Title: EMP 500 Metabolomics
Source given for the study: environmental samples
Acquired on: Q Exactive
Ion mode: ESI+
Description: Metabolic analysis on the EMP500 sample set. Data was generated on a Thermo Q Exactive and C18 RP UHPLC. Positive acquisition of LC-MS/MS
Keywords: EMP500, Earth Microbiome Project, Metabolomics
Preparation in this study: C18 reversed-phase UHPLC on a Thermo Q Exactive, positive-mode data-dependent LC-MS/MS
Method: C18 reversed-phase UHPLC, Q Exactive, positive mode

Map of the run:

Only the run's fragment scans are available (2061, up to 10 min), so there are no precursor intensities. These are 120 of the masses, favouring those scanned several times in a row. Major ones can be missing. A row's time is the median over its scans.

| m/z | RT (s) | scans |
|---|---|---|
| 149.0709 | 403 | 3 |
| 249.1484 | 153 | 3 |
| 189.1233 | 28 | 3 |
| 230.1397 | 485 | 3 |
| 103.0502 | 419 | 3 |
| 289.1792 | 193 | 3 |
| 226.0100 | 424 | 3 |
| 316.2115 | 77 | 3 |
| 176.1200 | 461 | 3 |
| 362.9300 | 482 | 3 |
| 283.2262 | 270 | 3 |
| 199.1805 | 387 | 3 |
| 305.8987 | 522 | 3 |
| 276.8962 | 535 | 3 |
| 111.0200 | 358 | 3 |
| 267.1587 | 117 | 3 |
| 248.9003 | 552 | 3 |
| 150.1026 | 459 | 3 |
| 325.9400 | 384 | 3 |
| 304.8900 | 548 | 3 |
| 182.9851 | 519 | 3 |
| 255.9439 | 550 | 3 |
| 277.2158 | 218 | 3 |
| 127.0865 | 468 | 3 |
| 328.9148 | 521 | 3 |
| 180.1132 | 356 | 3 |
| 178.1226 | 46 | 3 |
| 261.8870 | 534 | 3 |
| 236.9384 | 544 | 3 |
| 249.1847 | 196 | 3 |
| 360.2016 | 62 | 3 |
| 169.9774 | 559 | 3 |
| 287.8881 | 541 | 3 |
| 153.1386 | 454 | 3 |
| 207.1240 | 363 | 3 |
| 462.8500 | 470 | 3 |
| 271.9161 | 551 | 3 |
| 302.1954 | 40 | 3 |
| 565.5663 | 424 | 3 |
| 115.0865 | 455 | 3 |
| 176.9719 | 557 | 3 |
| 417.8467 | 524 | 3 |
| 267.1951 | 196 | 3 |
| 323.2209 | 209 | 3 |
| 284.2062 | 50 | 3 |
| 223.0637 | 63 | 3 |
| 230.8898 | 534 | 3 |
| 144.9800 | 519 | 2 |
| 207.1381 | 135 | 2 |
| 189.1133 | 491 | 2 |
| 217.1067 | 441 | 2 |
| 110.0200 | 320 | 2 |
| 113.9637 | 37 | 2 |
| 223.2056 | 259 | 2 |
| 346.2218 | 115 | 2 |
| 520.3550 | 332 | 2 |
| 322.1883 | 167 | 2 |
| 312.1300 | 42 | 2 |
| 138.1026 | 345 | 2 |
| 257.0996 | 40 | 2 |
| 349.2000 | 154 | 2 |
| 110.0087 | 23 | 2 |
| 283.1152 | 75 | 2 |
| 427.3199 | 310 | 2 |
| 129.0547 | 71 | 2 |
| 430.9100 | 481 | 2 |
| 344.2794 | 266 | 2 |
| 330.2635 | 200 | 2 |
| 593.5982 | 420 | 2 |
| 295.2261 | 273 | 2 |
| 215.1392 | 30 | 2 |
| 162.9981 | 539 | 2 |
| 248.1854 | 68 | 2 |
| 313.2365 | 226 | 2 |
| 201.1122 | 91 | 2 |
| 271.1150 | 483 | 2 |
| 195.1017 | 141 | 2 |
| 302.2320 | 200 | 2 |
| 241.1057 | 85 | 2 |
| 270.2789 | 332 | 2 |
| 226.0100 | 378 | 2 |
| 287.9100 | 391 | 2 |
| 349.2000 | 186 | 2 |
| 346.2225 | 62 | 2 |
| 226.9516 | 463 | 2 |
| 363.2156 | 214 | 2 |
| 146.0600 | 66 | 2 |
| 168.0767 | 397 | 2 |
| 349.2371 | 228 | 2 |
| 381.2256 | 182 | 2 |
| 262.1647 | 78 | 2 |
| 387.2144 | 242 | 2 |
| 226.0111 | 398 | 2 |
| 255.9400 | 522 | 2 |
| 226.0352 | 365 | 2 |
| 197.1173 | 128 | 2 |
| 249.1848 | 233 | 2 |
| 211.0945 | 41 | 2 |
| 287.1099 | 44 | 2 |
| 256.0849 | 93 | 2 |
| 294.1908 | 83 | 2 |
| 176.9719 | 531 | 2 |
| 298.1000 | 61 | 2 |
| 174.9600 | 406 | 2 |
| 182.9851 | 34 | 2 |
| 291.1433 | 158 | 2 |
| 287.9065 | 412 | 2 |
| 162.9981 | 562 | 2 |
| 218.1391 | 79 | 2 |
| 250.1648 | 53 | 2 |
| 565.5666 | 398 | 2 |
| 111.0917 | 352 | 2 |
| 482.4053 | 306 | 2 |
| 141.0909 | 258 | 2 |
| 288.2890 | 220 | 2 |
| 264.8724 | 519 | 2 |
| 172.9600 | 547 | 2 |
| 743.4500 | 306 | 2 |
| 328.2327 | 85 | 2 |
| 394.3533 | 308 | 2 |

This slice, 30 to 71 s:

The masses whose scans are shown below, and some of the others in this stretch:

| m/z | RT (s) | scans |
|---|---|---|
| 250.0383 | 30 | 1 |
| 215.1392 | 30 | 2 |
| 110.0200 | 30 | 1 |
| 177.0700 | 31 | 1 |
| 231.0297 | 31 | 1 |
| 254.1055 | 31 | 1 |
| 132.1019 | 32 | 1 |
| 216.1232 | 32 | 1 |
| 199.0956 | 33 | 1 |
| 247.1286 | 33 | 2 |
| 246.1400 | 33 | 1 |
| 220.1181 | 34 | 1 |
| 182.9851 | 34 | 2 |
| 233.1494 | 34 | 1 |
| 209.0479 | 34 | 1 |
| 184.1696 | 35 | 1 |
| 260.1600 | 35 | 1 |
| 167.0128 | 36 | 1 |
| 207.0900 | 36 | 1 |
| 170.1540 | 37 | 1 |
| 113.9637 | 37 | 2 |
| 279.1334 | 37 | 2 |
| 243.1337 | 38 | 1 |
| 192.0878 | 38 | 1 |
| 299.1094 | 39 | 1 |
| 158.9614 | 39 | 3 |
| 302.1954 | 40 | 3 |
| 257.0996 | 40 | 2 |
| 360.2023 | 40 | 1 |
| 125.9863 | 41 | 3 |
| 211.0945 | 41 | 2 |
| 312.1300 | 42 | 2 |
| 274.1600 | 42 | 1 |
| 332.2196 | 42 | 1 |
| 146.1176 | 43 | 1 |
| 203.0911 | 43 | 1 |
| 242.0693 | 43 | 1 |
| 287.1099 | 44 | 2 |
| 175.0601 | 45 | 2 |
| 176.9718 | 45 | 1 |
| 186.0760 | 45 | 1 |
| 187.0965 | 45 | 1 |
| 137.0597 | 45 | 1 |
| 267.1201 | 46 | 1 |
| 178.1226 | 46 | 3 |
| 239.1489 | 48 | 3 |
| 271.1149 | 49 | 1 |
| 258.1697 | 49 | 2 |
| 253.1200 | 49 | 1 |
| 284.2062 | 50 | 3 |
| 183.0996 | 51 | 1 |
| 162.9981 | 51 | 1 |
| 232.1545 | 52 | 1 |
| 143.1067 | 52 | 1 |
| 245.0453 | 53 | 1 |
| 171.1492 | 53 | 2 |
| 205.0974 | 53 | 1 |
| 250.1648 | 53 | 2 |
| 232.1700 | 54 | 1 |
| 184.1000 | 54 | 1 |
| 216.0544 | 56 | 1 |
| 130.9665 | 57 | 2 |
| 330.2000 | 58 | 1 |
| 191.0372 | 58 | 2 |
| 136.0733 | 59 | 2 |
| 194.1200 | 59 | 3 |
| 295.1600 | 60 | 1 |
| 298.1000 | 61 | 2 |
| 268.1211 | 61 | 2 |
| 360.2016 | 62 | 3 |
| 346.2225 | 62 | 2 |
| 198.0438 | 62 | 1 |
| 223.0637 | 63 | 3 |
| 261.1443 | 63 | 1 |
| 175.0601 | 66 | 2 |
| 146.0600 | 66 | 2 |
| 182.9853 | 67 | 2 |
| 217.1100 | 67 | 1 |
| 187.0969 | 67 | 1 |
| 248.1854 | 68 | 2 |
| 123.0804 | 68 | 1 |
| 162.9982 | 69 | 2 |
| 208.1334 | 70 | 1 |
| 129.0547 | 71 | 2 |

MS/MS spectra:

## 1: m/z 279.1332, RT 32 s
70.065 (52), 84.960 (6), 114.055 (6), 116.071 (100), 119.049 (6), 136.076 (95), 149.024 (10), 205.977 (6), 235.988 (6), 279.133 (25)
Neutral formula C14H18N2O4 ([M+H]+); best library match tyrosyl-proline, SMILES NC(Cc1ccc(O)cc1)C(=O)N1CCCC1C(=O)O.
Fragment ions: 70.065 C4H8N+ pyrrolinium (proline/pyrrolidine immonium) | 114.055 C5H8NO2+ | 116.071 C5H10NO2+ | 119.049 C8H7O+ | 136.076 C8H10NO+ tyrosine immonium | 149.024 C8H5O3+ | 279.133 precursor

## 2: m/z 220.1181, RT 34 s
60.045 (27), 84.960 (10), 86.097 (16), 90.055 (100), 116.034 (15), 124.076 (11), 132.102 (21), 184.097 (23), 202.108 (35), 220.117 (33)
[M+H]+ of C9H17NO5. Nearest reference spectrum pantothenic acid, CC(C)(CO)C(O)C(=O)NCCC(=O)O; the fit is partial, so an isomer is as likely. (Organooxygen compounds).
Fragment ions: 86.097 C5H12N+ | 90.055 C3H8NO2+ | 116.034 C4H6NO3+ | 124.076 C7H10NO+ | 184.097 C9H14NO3+ | 202.108 C9H16NO4+ | 220.117 precursor

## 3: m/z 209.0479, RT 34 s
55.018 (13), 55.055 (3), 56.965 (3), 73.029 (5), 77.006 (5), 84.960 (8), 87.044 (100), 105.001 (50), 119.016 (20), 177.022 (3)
C7H13O5S+; most likely C7H12O5S as [M+H]+. No structure assigned. Estimated probability 0.97.
Fragment ions: 55.018 C3H3O+ | 73.029 C3H5O2+ | 77.006 C2H5OS+ | 87.044 C4H7O2+ | 105.001 C3H5O2S+ | 119.016 C4H7O2S+
Ranked candidates for C7H12O5S [M+H]+: COC(=O)CCS(=O)CCC(=O)O (in silico) (0.20) | other (0.80)

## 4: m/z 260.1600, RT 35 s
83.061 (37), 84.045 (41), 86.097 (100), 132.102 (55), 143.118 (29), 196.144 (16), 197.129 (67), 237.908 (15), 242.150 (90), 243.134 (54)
C11H22N3O4+; most likely C11H21N3O4 as [M+H]+. No structure assigned. Estimated probability 0.97. Class: Carboxylic acids and derivatives.
Fragment ions: 83.061 C4H7N2+ | 84.045 C4H6NO+ | 86.097 C5H12N+ | 132.102 C6H14NO2+ | 143.118 C7H15N2O+ | 196.144 C10H18N3O+ | 197.129 C10H17N2O2+ | 242.150 C11H20N3O3+ | 243.134 C11H19N2O4+
Ranked candidates for C11H21N3O4 [M+H]+: Gln-Ile, CCC(C)C(NC(=O)C(N)CCC(N)=O)C(=O)O (0.10) | Gln-Leu, CC(C)CC(NC(=O)C(N)CCC(N)=O)C(=O)O (0.06) | other (0.84)

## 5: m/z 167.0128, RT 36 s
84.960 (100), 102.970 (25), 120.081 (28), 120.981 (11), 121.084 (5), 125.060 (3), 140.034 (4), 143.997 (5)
Probably not a sample metabolite as such: calcium adduct ion, CaC5H7N2O2+. Estimated probability 0.86.

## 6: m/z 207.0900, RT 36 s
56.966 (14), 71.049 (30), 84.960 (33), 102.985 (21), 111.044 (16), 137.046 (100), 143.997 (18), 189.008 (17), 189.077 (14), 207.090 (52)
By mass alone: 71.049 C4H7O+. No formula scored well. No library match.

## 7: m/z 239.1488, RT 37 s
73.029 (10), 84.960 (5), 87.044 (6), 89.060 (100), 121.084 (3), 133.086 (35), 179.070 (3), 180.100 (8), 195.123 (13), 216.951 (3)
Ion formula C10H23O6+; adduct and structure open. Estimated probability 1.00. Class: Organooxygen compounds. Possibly formed in the source.
Fragment ions: 73.029 C3H5O2+ | 87.044 C4H7O2+ | 89.060 C4H9O2+ | 133.086 C6H13O3+ | 195.123 C8H19O5+

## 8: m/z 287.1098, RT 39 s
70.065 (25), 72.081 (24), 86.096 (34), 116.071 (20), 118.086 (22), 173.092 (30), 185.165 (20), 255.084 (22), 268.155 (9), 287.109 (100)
Neutral losses: CH4O to 255.084. By mass alone: 118.086 C5H12NO2+, 116.071 C5H10NO2+, 86.096 C5H12N+, 72.081 C4H10N+, 70.065 C4H8N+. No formula scored well. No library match.

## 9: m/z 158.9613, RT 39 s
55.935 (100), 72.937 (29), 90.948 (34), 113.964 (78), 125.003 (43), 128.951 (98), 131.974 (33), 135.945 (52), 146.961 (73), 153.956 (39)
Reads as salt cluster ion. Estimated probability 0.80.

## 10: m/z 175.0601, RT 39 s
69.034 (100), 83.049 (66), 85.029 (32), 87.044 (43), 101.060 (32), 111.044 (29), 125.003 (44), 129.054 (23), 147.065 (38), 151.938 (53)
Ion formula C7H11O5+; adduct and structure open. Estimated probability 0.99.
Fragment ions: 69.034 C4H5O+ | 83.049 C5H7O+ | 85.029 C4H5O2+ | 87.044 C4H7O2+ | 101.060 C5H9O2+ | 111.044 C6H7O2+ | 129.054 C6H9O3+ | 147.065 C6H11O4+
Ranked candidates: O=COC1COC2C(O)COC12 as [M+H]+ (0.29) | O=COC(CO)C1OCC(O)C1O as [M+H-H2O]+ (0.06) | [2-(3,4-dihydroxyoxolan-2-yl)-2-hydroxyethyl] formate, O=COCC(O)C1OCC(O)C1O as [M+H-H2O]+ (0.03) | other (0.62)

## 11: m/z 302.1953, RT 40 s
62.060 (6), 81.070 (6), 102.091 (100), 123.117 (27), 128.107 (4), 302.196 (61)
Tentatively CC1(C)CC(OC(=O)CCC(=O)O)CC(C)(C)N1CCO (C15H27NO5, [M+H]+). Estimated probability 0.66.
Fragment ions: 62.060 C2H8NO+ | 81.070 C6H9+ | 102.091 C5H12NO+ | 123.117 C9H15+ | 302.196 precursor
Ranked candidates for C15H27NO5 [M+H]+: CC1(C)CC(OC(=O)CCC(=O)O)CC(C)(C)N1CCO (0.66) | CC1(C)CC(O)CC(C)(C)N1CCOC(=O)CCC(=O)O (0.05) | CCON1C(C)(C)CC(OC(=O)CCC(=O)O)CC1(C)C (0.04) | CC(O)N1C(C)(C)CC(OC(=O)CCC(=O)O)CC1(C)C (0.03) | other (0.22)

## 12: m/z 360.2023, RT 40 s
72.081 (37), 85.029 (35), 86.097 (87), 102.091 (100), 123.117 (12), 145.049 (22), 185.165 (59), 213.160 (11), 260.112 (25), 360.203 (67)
Tentative composition C17H30NO7+. A better scan would help confirm this. Estimated probability 0.75.
Fragment ions: 72.081 C4H10N+ | 85.029 C4H5O2+ | 86.097 C5H12N+ | 102.091 C5H12NO+ | 123.117 C9H15+ | 145.049 C6H9O4+ | 260.112 C11H18NO6+ | 360.203 precursor

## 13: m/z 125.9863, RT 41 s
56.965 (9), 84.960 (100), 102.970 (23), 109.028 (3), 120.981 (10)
Probably not a sample metabolite as such: calcium adduct ion, CaC3H4NO2+. Estimated probability 0.65.

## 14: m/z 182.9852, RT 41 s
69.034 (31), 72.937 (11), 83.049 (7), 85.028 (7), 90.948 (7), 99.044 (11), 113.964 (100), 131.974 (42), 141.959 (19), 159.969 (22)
Reads as inorganic or metal-containing ion. Estimated probability 0.80.

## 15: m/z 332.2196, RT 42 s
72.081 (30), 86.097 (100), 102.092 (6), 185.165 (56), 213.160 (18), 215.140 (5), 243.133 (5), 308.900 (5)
C15H30N3O5+; most likely C15H29N3O5 as [M+H]+. No structure assigned. Estimated probability 0.96.
Fragment ions: 72.081 C4H10N+ | 86.097 C5H12N+ | 102.092 C5H12NO+ | 185.165 C10H21N2O+ | 213.160 C11H21N2O2+ | 215.140 C10H19N2O3+ | 243.133 C11H19N2O4+
Ranked candidates for C15H29N3O5 [M+H]+: Leu-Val-Thr, CC(C)CC(N)C(=O)NC(C(=O)NC(C(=O)O)C(C)O)C(C)C (0.09) | Val-Leu-Thr, CC(C)CC(NC(=O)C(N)C(C)C)C(=O)NC(C(=O)O)C(C)O (0.05) | Ile-Val-Thr, CCC(C)C(N)C(=O)NC(C(=O)NC(C(=O)O)C(C)O)C(C)C (0.04) | other (0.82)

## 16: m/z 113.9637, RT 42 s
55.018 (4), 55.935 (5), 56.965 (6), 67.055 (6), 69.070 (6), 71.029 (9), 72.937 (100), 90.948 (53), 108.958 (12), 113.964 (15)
Probably not a sample metabolite as such: iron adduct ion, FeC2H4NO+. Estimated probability 0.97.

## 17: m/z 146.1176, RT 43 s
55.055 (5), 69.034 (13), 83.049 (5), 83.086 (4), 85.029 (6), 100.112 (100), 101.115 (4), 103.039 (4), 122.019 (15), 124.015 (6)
Ion formula C7H16NO2+; adduct and structure open. Estimated probability 1.00. Class: Carboxylic acids and derivatives.
Fragment ions: 55.055 C4H7+ | 69.034 C4H5O+ | 83.049 C5H7O+ | 100.112 C6H14N+

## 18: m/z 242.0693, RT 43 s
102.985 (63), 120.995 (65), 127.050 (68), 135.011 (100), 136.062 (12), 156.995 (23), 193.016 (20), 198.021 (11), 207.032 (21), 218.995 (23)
Tentative composition C7H16NO6S+. Estimated probability 0.65.
Fragment ions: 102.985 C3H3O2S+ | 120.995 C3H5O3S+ | 135.011 C4H7O3S+ | 156.995 C6H5O3S+ | 193.016 C6H9O5S+ | 207.032 C7H11O5S+

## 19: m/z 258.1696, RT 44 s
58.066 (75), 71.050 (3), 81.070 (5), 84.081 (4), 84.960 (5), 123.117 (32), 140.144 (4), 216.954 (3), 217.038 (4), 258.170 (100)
C13H24NO4+; most likely C13H23NO4 as [M+H]+. No structure assigned. Estimated probability 0.98.
Fragment ions: 58.066 C3H8N+ | 71.050 C4H7O+ | 81.070 C6H9+ | 84.081 C5H10N+ | 123.117 C9H15+ | 140.144 C9H18N+ | 258.170 precursor
Ranked candidates for C13H23NO4 [M+H]+: 4-oxo-4-(2,2,6,6-tetramethylpiperidin-4-yl)oxybutanoic acid, CC1(C)CC(OC(=O)CCC(=O)O)CC(C)(C)N1 (0.39) | COC(=O)CC(=O)OC1CC(C)(C)NC(C)(C)C1 (0.07) | other (0.54)

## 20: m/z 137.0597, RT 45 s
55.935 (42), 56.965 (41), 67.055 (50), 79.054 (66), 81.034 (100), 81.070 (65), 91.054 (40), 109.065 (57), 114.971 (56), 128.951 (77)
Ion formula C8H9O2+; adduct and structure open. Estimated probability 1.00.
Fragment ions: 67.055 C5H7+ | 79.054 C6H7+ | 81.034 C5H5O+ | 81.070 C6H9+ | 91.054 C7H7+ | 109.065 C7H9O+

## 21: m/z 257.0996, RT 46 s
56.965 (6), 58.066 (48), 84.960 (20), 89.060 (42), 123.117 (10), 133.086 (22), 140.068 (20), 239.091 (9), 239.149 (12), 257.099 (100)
Tentative composition C10H18NaO6+. Another ion of the same compound would help confirm this.

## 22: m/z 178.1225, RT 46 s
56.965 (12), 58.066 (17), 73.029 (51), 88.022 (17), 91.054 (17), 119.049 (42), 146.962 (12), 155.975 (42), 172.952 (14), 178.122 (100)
Tentative composition C11H16NO+.

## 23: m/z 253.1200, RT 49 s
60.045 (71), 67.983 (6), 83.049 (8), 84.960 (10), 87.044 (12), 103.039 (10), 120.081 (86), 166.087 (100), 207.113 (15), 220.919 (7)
Ser-phe, NC(CO)C(=O)NC(Cc1ccccc1)C(=O)O or a close isomer (C12H16N2O4, [M+H]+). Estimated probability 0.98.
Fragment ions: 60.045 C2H6NO+ | 83.049 C5H7O+ | 87.044 C4H7O2+ | 103.039 C4H7O3+ | 120.081 C8H10N+ | 166.087 C9H12NO2+ | 207.113 C11H15N2O2+

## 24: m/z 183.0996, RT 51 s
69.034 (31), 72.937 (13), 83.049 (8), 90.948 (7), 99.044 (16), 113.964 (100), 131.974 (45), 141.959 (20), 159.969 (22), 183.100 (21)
Tentative composition C6H11N6O+. A better scan would help confirm this. Much of the strong signal is not assigned to this ion.

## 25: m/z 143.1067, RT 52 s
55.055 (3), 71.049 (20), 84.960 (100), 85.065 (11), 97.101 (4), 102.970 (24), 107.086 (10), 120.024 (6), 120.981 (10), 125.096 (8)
Ion formula C8H15O2+; adduct and structure open. Much of the strong signal is not assigned to this ion.

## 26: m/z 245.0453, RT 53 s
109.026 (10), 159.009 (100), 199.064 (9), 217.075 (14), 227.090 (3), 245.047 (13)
C8H14NaO5S+; most likely C8H14O5S as [M+Na]+. No structure assigned. Estimated probability 0.78.
Fragment ions: 109.026 C4H6NaO2+ | 159.009 C4H8NaO3S+ | 245.047 precursor

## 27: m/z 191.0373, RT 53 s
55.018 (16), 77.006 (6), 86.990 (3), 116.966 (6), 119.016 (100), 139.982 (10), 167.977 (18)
Ion formula C7H11O4S+; adduct and structure open. Estimated probability 0.91.
Fragment ions: 55.018 C3H3O+ | 77.006 C2H5OS+ | 119.016 C4H7O2S+

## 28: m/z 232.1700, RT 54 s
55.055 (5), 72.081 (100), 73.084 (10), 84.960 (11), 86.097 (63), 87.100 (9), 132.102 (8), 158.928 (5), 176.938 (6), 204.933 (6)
By mass alone: 86.097 C5H12N+, 72.081 C4H10N+, 55.055 C4H7+. Formula candidates: C15H22NO+, score 0.35. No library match.

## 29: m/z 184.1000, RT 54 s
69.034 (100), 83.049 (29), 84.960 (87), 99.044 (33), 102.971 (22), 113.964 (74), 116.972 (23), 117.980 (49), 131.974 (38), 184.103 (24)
No formula scored well. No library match.

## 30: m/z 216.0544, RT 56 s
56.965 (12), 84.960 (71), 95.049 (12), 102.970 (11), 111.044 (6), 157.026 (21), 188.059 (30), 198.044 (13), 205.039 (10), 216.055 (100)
Neutral losses: H2O to 198.044, CO to 188.059. No formula scored well. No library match.

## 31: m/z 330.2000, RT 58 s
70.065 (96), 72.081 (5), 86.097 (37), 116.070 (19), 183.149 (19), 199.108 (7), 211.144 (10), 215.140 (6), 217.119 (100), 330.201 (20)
[M+H]+ of C15H27N3O5; a weak lead is Ile-Pro-Thr, CCC(C)C(N)C(=O)N1CCCC1C(=O)NC(C(=O)O)C(C)O or something close to it. Estimated probability 0.61.
Fragment ions: 70.065 C4H8N+ | 72.081 C4H10N+ | 86.097 C5H12N+ | 116.070 C5H10NO2+ | 183.149 C10H19N2O+ | 199.108 C9H15N2O3+ | 211.144 C11H19N2O2+ | 215.140 C10H19N2O3+ | 217.119 C9H17N2O4+ | 330.201 precursor

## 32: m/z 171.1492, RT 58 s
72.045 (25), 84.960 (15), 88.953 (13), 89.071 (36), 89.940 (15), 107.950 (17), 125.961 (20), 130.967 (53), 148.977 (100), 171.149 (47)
Tentative composition C9H19N2O+. Much of the strong signal is not assigned to this ion.

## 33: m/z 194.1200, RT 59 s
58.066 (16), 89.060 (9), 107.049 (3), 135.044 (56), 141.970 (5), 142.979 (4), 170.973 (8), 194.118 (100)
C11H16NO2+; most likely C11H15NO2 as [M+H]+. No structure assigned. Estimated probability 0.84.
Fragment ions: 58.066 C3H8N+ | 107.049 C7H7O+ | 135.044 C8H7O2+ | 194.118 precursor
Ranked candidates for C11H15NO2 [M+H]+: Butyl 4-aminobenzoate, CCCCOC(=O)c1ccc(N)cc1 (0.20) | pentyl pyridine-4-carboxylate, CCCCCOC(=O)c1ccncc1 (0.04) | other (0.76)

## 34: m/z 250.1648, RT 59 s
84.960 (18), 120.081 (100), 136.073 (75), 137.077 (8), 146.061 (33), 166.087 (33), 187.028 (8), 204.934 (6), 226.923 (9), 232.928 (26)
Tentative composition C11H24NO5+. Estimated probability 0.51.
Fragment ions: 120.081 C8H10N+ | 166.087 C9H12NO2+

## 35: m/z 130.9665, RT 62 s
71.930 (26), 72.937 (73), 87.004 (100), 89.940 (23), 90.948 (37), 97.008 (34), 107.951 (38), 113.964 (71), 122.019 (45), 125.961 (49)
Probably not a sample metabolite as such: iron adduct ion, FeC2H5NO2+. Estimated probability 0.97.

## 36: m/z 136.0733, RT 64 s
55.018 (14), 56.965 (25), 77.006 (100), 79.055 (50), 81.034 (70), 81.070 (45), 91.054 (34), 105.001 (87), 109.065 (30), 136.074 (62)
Ion formula C6H11NNaO+; adduct and structure open. Another ion of the same compound would help confirm this.

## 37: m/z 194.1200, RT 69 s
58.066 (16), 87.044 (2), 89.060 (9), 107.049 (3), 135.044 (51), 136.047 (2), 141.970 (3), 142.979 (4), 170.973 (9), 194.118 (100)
C11H16NO2+; most likely C11H15NO2 as [M+H]+. No structure assigned. Estimated probability 0.84.
Fragment ions: 58.066 C3H8N+ | 107.049 C7H7O+ | 135.044 C8H7O2+ | 194.118 precursor
Ranked candidates for C11H15NO2 [M+H]+: Butyl 4-aminobenzoate, CCCCOC(=O)c1ccc(N)cc1 (0.20) | pentyl pyridine-4-carboxylate, CCCCCOC(=O)c1ccncc1 (0.04) | other (0.76)

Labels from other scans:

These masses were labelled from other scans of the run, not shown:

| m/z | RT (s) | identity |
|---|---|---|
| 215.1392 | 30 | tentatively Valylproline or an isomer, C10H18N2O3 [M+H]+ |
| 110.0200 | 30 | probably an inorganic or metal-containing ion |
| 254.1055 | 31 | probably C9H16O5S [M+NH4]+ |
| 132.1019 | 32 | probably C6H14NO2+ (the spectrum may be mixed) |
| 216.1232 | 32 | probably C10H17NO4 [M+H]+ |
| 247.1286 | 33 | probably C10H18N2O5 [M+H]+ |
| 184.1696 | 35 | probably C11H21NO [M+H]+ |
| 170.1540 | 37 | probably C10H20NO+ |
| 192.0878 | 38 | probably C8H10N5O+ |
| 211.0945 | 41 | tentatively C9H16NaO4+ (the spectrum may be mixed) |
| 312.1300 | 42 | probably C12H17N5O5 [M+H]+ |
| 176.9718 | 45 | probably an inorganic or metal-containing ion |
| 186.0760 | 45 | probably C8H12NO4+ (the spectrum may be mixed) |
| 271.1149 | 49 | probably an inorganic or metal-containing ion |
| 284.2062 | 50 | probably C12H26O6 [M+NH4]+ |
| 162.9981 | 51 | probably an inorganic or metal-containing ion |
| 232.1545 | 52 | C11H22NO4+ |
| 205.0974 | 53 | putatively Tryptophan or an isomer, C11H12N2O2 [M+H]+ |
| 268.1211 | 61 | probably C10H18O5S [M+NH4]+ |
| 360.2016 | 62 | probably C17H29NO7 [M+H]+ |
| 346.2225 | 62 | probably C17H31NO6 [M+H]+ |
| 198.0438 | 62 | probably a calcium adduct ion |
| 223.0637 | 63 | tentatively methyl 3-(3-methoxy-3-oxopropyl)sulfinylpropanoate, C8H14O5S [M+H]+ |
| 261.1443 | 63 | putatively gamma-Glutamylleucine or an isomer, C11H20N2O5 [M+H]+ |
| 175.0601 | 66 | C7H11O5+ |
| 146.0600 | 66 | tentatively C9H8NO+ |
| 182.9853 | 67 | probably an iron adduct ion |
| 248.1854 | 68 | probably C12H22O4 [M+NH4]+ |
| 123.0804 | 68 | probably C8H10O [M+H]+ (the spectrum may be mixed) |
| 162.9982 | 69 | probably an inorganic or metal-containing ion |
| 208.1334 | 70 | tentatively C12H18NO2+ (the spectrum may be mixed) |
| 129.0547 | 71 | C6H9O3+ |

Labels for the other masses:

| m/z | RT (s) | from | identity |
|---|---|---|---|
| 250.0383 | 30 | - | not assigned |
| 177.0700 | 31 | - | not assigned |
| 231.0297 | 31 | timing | probably [M+Na]+ of the molecule that gives 209.0479 (C7H12O5S) |
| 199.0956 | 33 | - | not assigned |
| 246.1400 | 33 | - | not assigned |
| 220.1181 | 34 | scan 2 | tentatively pantothenic acid or an isomer, C9H17NO5 [M+H]+ |
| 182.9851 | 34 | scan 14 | probably an inorganic or metal-containing ion |
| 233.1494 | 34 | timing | probably [M+NH4]+ of the molecule that gives 216.1232 (C10H17NO4) |
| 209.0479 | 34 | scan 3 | probably C7H12O5S [M+H]+ |
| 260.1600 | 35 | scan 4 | probably C11H21N3O4 [M+H]+ |
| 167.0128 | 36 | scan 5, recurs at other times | probably a calcium adduct ion (perhaps background, or a peak's tail) |
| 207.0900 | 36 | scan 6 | not assigned |
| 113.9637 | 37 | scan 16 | probably an iron adduct ion |
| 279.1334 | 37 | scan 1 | putatively tyrosyl-proline, C14H18N2O4 [M+H]+ |
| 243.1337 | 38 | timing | probably [M+H-NH3]+ of the molecule that gives 260.1600 (C11H21N3O4) |
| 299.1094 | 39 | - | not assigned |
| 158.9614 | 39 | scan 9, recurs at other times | probably a salt cluster ion (perhaps background, or a peak's tail) |
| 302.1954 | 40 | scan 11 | tentatively CC1(C)CC(OC(=O)CCC(=O)O)CC(C)(C)N1CCO, C15H27NO5 [M+H]+, usually a lab contaminant |
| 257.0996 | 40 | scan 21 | tentatively C10H18NaO6+ |
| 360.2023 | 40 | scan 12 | tentatively C17H30NO7+ |
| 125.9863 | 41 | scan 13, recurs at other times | probably a calcium adduct ion (perhaps background, or a peak's tail) |
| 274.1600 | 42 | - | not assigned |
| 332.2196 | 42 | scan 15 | probably C15H29N3O5 [M+H]+ |
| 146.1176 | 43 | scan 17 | C7H16NO2+ |
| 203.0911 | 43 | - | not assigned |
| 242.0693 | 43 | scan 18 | tentatively C7H16NO6S+ |
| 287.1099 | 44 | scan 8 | not assigned |
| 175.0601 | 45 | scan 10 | C7H11O5+ |
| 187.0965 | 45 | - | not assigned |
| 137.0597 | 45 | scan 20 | C8H9O2+ |
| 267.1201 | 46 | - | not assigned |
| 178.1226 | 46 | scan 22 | tentatively C11H16NO+ |
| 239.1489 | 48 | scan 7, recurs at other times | C10H23O6+ (perhaps background, or a peak's tail) |
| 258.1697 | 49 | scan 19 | probably C13H23NO4 [M+H]+ |
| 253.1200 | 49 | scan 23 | Ser-phe or an isomer, C12H16N2O4 [M+H]+ |
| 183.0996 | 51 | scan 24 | tentatively C6H11N6O+ (the spectrum may be mixed) |
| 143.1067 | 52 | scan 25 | probably C8H15O2+ (the spectrum may be mixed) |
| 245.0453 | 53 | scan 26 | probably C8H14O5S [M+Na]+ |
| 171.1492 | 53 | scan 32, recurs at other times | tentatively C9H19N2O+ (the spectrum may be mixed) (perhaps background, or a peak's tail) |
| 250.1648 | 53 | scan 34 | tentatively C11H24NO5+ |
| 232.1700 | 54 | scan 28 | not assigned |
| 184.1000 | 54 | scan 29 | not assigned |
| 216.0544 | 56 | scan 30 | not assigned |
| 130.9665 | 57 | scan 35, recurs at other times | probably an iron adduct ion (perhaps background, or a peak's tail) |
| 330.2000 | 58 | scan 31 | tentatively Ile-Pro-Thr or an isomer, C15H27N3O5 [M+H]+ |
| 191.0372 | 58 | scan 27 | C7H11O4S+ |
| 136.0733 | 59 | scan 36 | probably C6H11NNaO+ |
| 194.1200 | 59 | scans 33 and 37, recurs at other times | probably C11H15NO2 [M+H]+ (perhaps background, or a peak's tail) |
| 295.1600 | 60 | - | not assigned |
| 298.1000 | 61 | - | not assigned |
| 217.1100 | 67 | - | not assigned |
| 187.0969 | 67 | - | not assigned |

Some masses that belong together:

- At 32 s, 2 masses probably come from one molecule, C10H17NO4: 216.1232 [M+H]+ and 233.1494 [M+NH4]+.
- At 34 s, 2 masses probably come from one molecule, C7H12O5S: 209.0479 [M+H]+ and 231.0297 [M+Na]+.
- At 35 s, 2 masses probably come from one molecule, C11H21N3O4: 260.1600 [M+H]+ and 243.1337 [M+H-NH3]+.